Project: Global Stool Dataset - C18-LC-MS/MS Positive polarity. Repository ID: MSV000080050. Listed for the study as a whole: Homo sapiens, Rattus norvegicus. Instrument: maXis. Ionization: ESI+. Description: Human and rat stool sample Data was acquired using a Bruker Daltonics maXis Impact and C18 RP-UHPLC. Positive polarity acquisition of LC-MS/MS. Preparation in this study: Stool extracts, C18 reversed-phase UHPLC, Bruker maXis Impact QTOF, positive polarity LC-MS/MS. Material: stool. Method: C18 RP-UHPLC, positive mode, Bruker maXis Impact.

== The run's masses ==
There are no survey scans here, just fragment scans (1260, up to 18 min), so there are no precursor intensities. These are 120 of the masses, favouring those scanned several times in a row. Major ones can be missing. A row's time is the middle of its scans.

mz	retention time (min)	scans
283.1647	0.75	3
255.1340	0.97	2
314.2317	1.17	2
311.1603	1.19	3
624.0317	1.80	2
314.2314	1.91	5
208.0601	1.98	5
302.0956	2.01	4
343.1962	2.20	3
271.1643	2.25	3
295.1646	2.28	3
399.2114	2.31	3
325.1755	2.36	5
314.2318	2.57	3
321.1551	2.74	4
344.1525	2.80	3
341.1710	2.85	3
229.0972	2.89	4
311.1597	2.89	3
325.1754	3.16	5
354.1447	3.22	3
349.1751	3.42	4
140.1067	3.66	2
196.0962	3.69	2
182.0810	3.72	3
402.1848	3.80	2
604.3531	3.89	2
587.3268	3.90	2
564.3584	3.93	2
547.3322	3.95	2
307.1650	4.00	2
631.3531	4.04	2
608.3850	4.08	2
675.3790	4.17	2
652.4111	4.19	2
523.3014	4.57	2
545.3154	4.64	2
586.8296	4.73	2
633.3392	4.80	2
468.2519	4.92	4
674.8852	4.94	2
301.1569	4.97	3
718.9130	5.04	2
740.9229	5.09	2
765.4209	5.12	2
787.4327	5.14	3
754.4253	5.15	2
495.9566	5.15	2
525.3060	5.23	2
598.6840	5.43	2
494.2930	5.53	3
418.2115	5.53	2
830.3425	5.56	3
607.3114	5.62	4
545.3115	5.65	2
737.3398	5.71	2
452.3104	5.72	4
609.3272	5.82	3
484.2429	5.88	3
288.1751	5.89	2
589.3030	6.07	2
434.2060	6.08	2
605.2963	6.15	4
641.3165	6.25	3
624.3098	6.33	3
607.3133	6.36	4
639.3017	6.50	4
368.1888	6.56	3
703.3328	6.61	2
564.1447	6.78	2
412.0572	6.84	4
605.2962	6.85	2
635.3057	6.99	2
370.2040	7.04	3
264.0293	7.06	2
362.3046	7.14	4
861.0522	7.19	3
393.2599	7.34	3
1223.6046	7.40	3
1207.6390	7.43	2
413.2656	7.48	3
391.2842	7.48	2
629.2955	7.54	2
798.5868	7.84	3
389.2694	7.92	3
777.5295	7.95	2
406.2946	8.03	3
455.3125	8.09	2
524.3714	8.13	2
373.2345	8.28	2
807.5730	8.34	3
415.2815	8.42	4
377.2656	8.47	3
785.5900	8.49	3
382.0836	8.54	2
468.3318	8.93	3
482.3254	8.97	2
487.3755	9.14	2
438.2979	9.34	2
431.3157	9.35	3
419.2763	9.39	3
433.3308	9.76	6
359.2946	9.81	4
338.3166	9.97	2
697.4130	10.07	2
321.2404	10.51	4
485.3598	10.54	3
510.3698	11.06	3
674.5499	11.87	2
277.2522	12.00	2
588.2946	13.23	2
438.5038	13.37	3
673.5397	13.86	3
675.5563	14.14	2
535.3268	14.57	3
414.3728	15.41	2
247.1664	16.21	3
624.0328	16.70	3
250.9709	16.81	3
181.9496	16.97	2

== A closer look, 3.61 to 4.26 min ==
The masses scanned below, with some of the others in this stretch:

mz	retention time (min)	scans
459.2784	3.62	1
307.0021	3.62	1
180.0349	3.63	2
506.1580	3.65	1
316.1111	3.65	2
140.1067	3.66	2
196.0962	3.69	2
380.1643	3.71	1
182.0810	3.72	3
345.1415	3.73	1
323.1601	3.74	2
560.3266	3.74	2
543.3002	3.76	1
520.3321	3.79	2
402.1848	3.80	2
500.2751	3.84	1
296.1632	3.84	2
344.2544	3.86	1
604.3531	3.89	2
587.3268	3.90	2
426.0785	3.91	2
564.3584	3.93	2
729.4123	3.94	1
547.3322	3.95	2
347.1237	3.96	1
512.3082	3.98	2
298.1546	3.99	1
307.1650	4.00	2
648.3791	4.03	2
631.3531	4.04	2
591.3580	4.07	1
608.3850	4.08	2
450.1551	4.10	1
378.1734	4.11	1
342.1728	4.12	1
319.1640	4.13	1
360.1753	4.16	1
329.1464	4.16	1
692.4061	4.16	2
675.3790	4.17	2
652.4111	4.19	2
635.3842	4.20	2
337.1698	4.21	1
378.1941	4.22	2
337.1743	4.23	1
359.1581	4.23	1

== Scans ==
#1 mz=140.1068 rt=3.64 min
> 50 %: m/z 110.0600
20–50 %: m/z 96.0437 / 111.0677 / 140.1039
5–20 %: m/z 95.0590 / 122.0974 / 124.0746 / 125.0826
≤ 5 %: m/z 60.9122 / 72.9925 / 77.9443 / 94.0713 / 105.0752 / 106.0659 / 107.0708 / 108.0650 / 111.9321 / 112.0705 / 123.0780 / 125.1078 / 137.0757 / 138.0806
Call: Ion C8H14NO+, likely [M+H]+ of C8H13NO; structure open. This spectrum alone may not be enough to confirm it. Estimated probability 0.70.
Peak assignments: 96.0437 C5H6NO+; 110.0600 C6H8NO+; 124.0746 C7H10NO+

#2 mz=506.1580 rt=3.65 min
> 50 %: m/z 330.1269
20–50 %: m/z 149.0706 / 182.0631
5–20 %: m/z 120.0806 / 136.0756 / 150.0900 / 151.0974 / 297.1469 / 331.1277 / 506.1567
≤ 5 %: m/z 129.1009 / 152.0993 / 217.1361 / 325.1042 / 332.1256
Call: Ion C23H28N3O8S+, likely [M+H]+ of C23H27N3O8S; structure open. Estimated probability 0.75.
Peak assignments: 120.0806 C8H10N+; 136.0756 C8H10NO+; 149.0706 C8H9N2O+; 150.0900 C9H12NO+; 182.0631 C9H12NOS+; 330.1269 C17H20N3O2S+; 332.1256 C13H22N3O5S+; 506.1567 precursor

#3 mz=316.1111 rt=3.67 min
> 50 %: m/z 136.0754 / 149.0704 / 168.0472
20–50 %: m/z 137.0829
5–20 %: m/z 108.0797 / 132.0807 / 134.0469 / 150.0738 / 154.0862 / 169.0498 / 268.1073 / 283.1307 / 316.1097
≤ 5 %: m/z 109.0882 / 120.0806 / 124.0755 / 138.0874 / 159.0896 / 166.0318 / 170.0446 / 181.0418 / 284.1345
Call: Putatively Omeprazole 4-desmethylthioether (C16H17N3O2S, [M+H]+): COc1ccc2[nH]c(SCc3[nH]cc(C)c(=O)c3C)nc2c1.
Peak assignments: 108.0797 C7H10N+; 124.0755 C7H10NO+ (piece *c1[nH]cc(C)c(=O)c1C); 136.0754 C8H10NO+ (piece *Cc1[nH]cc(C)c(=O)c1C); 137.0829 C8H11NO+•; 149.0704 C8H9N2O+ (piece *c1nc2cc(OC)ccc2[nH]1); 166.0318 C8H8NOS+; 168.0472 C8H10NOS+ (piece *SCc1[nH]cc(C)c(=O)c1C); 181.0418 C8H9N2OS+ (piece *Sc1nc2cc(OC)ccc2[nH]1); 268.1073 C15H14N3O2+; 283.1307 C16H17N3O2+•; 316.1097 precursor

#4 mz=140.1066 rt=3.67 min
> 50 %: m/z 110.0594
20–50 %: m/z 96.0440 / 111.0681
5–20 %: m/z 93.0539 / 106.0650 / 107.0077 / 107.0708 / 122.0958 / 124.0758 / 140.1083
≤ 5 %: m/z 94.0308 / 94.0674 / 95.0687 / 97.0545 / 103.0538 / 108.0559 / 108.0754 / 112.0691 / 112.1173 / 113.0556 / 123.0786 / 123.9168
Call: Tentative composition C8H14NO+. This spectrum alone may not be enough to confirm it. Estimated probability 0.74.
Peak assignments: 96.0440 C5H6NO+; 106.0650 C7H8N+; 110.0594 C6H8NO+; 122.0958 C8H12N+; 124.0758 C7H10NO+; 140.1083 precursor

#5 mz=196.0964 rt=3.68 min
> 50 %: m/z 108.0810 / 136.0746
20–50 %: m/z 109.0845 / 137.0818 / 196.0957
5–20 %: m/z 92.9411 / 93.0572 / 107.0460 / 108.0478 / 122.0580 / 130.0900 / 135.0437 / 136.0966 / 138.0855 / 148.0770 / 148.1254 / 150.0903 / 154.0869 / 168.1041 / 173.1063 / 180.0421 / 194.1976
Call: The ion is C10H14NO3+. This scan alone may not settle the call. Estimated probability 0.95.
Peak assignments: 108.0810 C7H10N+; 135.0437 C8H7O2+; 136.0746 C8H10NO+; 150.0903 C9H12NO+; 196.0957 precursor

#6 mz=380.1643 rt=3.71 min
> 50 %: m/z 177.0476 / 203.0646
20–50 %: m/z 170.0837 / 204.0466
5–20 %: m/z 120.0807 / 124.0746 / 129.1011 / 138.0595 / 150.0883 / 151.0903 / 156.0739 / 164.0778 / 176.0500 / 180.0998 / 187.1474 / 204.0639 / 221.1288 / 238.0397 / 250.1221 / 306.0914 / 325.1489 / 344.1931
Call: Small ions: 120.0807 C8H10N+. Often a marker: 120.0807 (phenylalanine immonium); isomers are possible.

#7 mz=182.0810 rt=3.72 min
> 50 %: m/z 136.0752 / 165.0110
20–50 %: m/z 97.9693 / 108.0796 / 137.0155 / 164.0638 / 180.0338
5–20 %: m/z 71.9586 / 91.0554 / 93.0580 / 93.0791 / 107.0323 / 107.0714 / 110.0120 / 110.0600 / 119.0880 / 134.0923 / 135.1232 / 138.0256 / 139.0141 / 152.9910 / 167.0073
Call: Ion C9H12NO3+, likely [M+H]+ of C9H11NO3; structure open. Some main peaks are unassigned, so the spectrum may be mixed.

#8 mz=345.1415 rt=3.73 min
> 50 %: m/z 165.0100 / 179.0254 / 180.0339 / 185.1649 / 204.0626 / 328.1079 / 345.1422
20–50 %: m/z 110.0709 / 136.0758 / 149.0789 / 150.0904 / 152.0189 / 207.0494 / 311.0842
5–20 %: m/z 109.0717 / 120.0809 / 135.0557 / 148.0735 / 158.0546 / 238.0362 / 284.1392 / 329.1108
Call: The ion is C16H22N2NaO5+. Another ion of the same compound would help confirm this.

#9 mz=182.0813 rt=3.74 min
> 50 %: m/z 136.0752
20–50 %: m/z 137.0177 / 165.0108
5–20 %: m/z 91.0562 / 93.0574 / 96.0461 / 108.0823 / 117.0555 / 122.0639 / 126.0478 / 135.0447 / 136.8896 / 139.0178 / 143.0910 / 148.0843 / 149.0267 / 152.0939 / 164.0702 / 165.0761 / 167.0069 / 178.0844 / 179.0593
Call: The ion is C9H12NO3+. Estimated probability 1.00.
Peak assignments: 135.0447 C8H7O2+; 136.0752 C8H10NO+; 164.0702 C9H10NO2+

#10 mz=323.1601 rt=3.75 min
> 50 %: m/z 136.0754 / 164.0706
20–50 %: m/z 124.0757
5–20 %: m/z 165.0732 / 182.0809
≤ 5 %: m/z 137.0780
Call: Tentative composition C16H23N2O5+. Estimated probability 0.51.
Peak assignments: 124.0757 C7H10NO+; 136.0754 C8H10NO+; 164.0706 C9H10NO2+; 182.0809 C9H12NO3+

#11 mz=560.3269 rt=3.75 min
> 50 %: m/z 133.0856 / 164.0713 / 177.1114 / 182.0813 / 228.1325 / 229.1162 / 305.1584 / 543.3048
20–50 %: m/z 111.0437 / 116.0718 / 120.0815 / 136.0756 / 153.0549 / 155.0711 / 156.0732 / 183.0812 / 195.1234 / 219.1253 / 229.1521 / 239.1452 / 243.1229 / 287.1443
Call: Tentative composition C24H50NO13+. This scan alone may not settle the call.

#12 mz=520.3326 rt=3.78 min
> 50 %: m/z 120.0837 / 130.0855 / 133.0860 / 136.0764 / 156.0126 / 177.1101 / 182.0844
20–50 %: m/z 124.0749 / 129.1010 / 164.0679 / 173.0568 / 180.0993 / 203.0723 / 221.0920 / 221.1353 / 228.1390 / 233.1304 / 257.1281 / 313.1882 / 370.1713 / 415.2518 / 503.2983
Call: Tentative composition C22H50NO12+. This scan alone may not settle the call.

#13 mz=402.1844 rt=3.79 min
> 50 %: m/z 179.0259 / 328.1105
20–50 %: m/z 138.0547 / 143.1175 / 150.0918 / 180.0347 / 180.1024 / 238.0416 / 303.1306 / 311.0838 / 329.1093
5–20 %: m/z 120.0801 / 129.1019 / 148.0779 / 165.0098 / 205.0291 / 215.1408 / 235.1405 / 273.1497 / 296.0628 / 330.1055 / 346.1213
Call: Precursor loses C4H8 to 346.1213. Small ions: 143.1175 C7H15N2O+, 138.0547 C7H8NO2+, 129.1019 C6H13N2O+, 120.0801 C8H10N+.

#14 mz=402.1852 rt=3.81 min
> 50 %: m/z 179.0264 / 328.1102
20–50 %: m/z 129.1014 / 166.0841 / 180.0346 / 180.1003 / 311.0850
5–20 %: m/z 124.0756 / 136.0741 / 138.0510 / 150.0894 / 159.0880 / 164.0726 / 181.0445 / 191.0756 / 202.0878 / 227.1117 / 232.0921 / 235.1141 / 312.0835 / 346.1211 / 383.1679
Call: Precursor loses C4H8 to 346.1211. Small ions: 124.0756 C7H10NO+.

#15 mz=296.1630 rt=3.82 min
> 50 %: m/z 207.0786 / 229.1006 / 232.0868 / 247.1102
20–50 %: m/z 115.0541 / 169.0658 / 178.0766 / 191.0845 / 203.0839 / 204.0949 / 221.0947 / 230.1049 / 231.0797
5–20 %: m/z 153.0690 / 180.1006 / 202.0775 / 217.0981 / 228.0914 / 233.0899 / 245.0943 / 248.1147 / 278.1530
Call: Ion C19H22NO2+, likely [M+H]+ of C19H21NO2; structure open. Estimated probability 0.89.
Peak assignments: 115.0541 C9H7+; 153.0690 C12H9+; 178.0766 C14H10+•; 191.0845 C15H11+; 202.0775 C16H10+•; 221.0947 C16H13O+; 229.1006 C18H13+; 232.0868 C17H12O+•; 247.1102 C18H15O+; 278.1530 C19H20NO+

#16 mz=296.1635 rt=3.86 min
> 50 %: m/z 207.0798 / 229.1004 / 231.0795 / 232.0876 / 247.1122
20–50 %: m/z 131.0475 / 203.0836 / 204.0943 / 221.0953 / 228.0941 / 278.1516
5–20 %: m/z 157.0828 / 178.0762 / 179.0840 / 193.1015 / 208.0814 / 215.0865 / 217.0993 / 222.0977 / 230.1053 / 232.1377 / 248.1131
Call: Precursor loses H2O to 278.1516.

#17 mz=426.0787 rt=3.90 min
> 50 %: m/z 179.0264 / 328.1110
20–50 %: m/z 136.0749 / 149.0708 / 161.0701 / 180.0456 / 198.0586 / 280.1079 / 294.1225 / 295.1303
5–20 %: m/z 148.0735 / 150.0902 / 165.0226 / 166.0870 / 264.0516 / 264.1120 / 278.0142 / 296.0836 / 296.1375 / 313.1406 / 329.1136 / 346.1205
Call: Ion C17H20N3O6S2+, likely [M+H]+ of C17H19N3O6S2; structure open. Estimated probability 0.92.
Peak assignments: 136.0749 C8H10NO+; 149.0708 C8H9N2O+; 150.0902 C9H12NO+; 161.0701 C9H9N2O+; 179.0264 C8H7N2OS+; 198.0586 C9H12NO2S+; 264.0516 C13H14NOS2+; 264.1120 C16H14N3O+; 278.0142 C9H12NO5S2+; 280.1079 C16H14N3O2+; 296.0836 C16H14N3OS+; 313.1406 C17H19N3O3+•; 328.1110 C17H18N3O2S+; 346.1205 C17H20N3O3S+

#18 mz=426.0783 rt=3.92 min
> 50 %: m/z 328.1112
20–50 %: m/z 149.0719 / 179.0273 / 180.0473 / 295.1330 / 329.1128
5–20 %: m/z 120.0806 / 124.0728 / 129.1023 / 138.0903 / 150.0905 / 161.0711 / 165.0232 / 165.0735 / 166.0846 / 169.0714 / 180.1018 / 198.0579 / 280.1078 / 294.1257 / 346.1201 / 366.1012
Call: Ion C17H20N3O6S2+, likely [M+H]+ of C17H19N3O6S2; structure open. Estimated probability 0.90.
Peak assignments: 120.0806 C8H10N+; 129.1023 C6H13N2O+; 138.0903 C8H12NO+; 150.0905 C9H12NO+; 161.0711 C9H9N2O+; 165.0232 C8H7NOS+•; 165.0735 C10H13S+; 179.0273 C8H7N2OS+; 180.0473 C9H10NOS+; 198.0579 C9H12NO2S+; 280.1078 C16H14N3O2+; 294.1257 C14H20N3O2S+; 328.1112 C17H18N3O2S+; 346.1201 C17H20N3O3S+; 366.1012 C17H20NO6S+

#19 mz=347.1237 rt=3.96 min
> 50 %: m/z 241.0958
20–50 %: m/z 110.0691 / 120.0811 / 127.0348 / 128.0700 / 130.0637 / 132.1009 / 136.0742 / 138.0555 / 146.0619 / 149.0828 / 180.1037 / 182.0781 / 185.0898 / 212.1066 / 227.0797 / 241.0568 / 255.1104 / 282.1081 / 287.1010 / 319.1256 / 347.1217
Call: Precursor loses C2H4O2 to 287.1010. Small ions: 128.0700 C6H10NO2+, 120.0811 C8H10N+. Often a marker: 120.0811 (phenylalanine immonium); isomers are possible.

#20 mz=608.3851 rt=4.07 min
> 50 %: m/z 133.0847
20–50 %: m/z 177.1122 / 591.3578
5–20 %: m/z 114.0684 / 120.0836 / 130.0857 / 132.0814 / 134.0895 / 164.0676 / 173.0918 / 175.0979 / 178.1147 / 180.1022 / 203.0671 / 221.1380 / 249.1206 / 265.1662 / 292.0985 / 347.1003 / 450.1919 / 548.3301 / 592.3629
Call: Best structure, with high confidence: HO-PEG13-OH, OCCOCCOCCOCCOCCOCCOCCOCCOCCOCCOCCOCCOCCO (C26H54O14, [M+NH4]+). Estimated probability 1.00.
Possible structures for C26H54O14 [M+NH4]+ (probability): HO-PEG13-OH, OCCOCCOCCOCCOCCOCCOCCOCCOCCOCCOCCOCCOCCO: 1.00; none of these: 0.00
Peak assignments: 133.0847 C6H13O3+ (piece *CCOCCOCCO); 175.0979 C11H13NO+•; 177.1122 C8H17O4+ (piece *CCOCCOCCOCCO); 221.1380 C10H21O5+ (piece *CCOCCOCCOCCOCCO); 591.3578 C26H55O14+

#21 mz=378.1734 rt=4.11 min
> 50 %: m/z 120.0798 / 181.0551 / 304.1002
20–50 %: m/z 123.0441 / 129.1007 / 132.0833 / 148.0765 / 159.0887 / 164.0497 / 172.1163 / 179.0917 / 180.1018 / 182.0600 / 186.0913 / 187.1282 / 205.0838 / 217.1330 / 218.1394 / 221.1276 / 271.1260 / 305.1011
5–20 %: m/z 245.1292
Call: Small ions: 123.0441 C7H7O2+, 120.0798 C8H10N+. Often a marker: 120.0798 (phenylalanine immonium); isomers are possible.

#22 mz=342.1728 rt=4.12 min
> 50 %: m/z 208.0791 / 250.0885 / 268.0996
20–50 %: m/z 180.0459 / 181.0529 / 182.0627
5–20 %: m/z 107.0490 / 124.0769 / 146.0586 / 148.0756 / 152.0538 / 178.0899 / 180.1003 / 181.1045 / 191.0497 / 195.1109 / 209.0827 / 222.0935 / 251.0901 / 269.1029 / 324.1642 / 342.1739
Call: Tentative composition C17H28NO4S+. Estimated probability 0.55.
Peak assignments: 107.0490 C7H7O+; 148.0756 C9H10NO+; 178.0899 C7H16NO2S+; 181.0529 C6H13O4S+; 181.1045 C11H17S+; 182.0627 C9H12NOS+; 208.0791 C11H14NOS+; 222.0935 C12H16NOS+; 268.0996 C13H18NO3S+; 342.1739 precursor

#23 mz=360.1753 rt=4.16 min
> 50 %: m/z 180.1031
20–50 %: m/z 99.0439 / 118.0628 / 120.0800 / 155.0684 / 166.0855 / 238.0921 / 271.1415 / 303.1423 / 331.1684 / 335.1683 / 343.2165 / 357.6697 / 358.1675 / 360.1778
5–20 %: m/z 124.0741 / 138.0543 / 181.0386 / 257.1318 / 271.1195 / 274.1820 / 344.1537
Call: Small ions: 120.0800 C8H10N+, 99.0439 C5H7O2+. Often a marker: 120.0800 (phenylalanine immonium); isomers are possible.

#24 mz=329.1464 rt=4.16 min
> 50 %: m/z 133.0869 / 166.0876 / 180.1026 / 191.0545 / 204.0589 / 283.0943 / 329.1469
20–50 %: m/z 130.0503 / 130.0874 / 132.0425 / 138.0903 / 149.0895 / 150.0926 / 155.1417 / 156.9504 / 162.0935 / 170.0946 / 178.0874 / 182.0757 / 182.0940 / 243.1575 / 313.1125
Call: Tentative composition C16H22N2NaO4+.

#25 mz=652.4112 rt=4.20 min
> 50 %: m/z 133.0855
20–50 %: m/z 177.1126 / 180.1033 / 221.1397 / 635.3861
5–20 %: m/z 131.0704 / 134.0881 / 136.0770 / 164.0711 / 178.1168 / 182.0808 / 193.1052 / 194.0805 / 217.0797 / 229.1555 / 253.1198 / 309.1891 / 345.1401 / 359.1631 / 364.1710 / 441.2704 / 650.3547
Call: The ion is C28H62NO15+. Estimated probability 0.95.
Peak assignments: 131.0704 C6H11O3+; 133.0855 C6H13O3+; 164.0711 C9H10NO2+; 177.1126 C8H17O4+; 182.0808 C9H12NO3+; 194.0805 C10H12NO3+; 221.1397 C13H19NO2+•; 309.1891 C14H29O7+

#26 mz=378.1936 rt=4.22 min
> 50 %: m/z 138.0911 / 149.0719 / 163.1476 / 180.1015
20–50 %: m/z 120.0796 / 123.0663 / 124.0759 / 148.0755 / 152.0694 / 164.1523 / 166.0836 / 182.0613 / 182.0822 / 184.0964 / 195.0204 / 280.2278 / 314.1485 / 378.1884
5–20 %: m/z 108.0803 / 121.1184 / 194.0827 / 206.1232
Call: Small ions: 163.1476 C12H19+, 138.0911 C8H12NO+, 124.0759 C7H10NO+, 123.0663 C5H7N4+, 108.0803 C7H10N+.

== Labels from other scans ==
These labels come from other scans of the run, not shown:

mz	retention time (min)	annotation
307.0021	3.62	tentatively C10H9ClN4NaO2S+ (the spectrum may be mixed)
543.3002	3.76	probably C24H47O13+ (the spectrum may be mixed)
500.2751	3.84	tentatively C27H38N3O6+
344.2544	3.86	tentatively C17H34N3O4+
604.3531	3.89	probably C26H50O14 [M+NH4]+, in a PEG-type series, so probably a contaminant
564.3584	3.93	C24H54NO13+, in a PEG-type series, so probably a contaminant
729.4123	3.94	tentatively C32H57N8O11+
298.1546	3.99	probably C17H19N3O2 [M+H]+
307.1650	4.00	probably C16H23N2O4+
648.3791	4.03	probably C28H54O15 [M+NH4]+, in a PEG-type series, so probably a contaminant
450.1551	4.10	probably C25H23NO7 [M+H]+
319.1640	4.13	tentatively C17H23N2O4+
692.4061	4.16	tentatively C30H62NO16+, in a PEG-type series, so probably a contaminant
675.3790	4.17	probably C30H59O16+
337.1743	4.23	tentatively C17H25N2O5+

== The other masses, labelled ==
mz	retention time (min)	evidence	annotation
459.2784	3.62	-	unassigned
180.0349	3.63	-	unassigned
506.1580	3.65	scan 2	probably C23H27N3O8S [M+H]+
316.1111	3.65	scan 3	putatively Omeprazole 4-desmethylthioether, C16H17N3O2S [M+H]+
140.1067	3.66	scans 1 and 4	probably C8H13NO [M+H]+
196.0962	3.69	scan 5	probably C10H14NO3+
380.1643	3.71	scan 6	unassigned
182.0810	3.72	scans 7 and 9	probably C9H11NO3 [M+H]+ (the spectrum may be mixed)
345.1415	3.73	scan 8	probably C16H22N2NaO5+
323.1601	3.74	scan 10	tentatively C16H23N2O5+
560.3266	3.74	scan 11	tentatively C24H50NO13+, in a PEG-type series, so probably a contaminant
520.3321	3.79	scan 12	tentatively C22H50NO12+, in a PEG-type series, so probably a contaminant
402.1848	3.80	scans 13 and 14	unassigned
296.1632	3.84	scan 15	probably C19H21NO2 [M+H]+
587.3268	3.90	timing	probably [M+H]+ of the molecule that gives 604.3531 (C26H50O14), in a PEG-type series, so probably a contaminant
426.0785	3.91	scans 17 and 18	probably C17H19N3O6S2 [M+H]+
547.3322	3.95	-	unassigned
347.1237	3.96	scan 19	unassigned
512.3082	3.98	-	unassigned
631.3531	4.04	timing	probably [M+H]+ of the molecule that gives 648.3791 (C28H54O15), in a PEG-type series, so probably a contaminant
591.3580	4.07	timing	probably [M+H]+ of the molecule that gives 608.3850 (HO-PEG13-OH), usually a lab contaminant
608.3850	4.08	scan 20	HO-PEG13-OH, C26H54O14 [M+NH4]+, usually a lab contaminant
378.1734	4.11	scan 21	unassigned
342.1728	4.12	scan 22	tentatively C17H28NO4S+
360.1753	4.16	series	probably a PEG-type polymer or detergent, in a series 44.026 Da apart in neutral mass
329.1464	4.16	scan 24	tentatively C16H22N2NaO4+
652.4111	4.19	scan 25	C28H62NO15+, in a PEG-type series, so probably a contaminant
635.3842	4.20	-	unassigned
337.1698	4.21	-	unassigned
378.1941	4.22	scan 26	unassigned
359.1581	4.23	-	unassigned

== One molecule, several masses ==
- At 3.89 min, 2 masses probably come from one molecule, C26H50O14, in a PEG-type series, so probably a contaminant: 604.3531 [M+NH4]+ and 587.3268 [M+H]+.
- At 4.03 min, 2 masses probably come from one molecule, C28H54O15, in a PEG-type series, so probably a contaminant: 648.3791 [M+NH4]+ and 631.3531 [M+H]+.
- At 4.08 min, 2 masses probably come from one molecule, HO-PEG13-OH (C26H54O14), usually a lab contaminant: 608.3850 [M+NH4]+ and 591.3580 [M+H]+.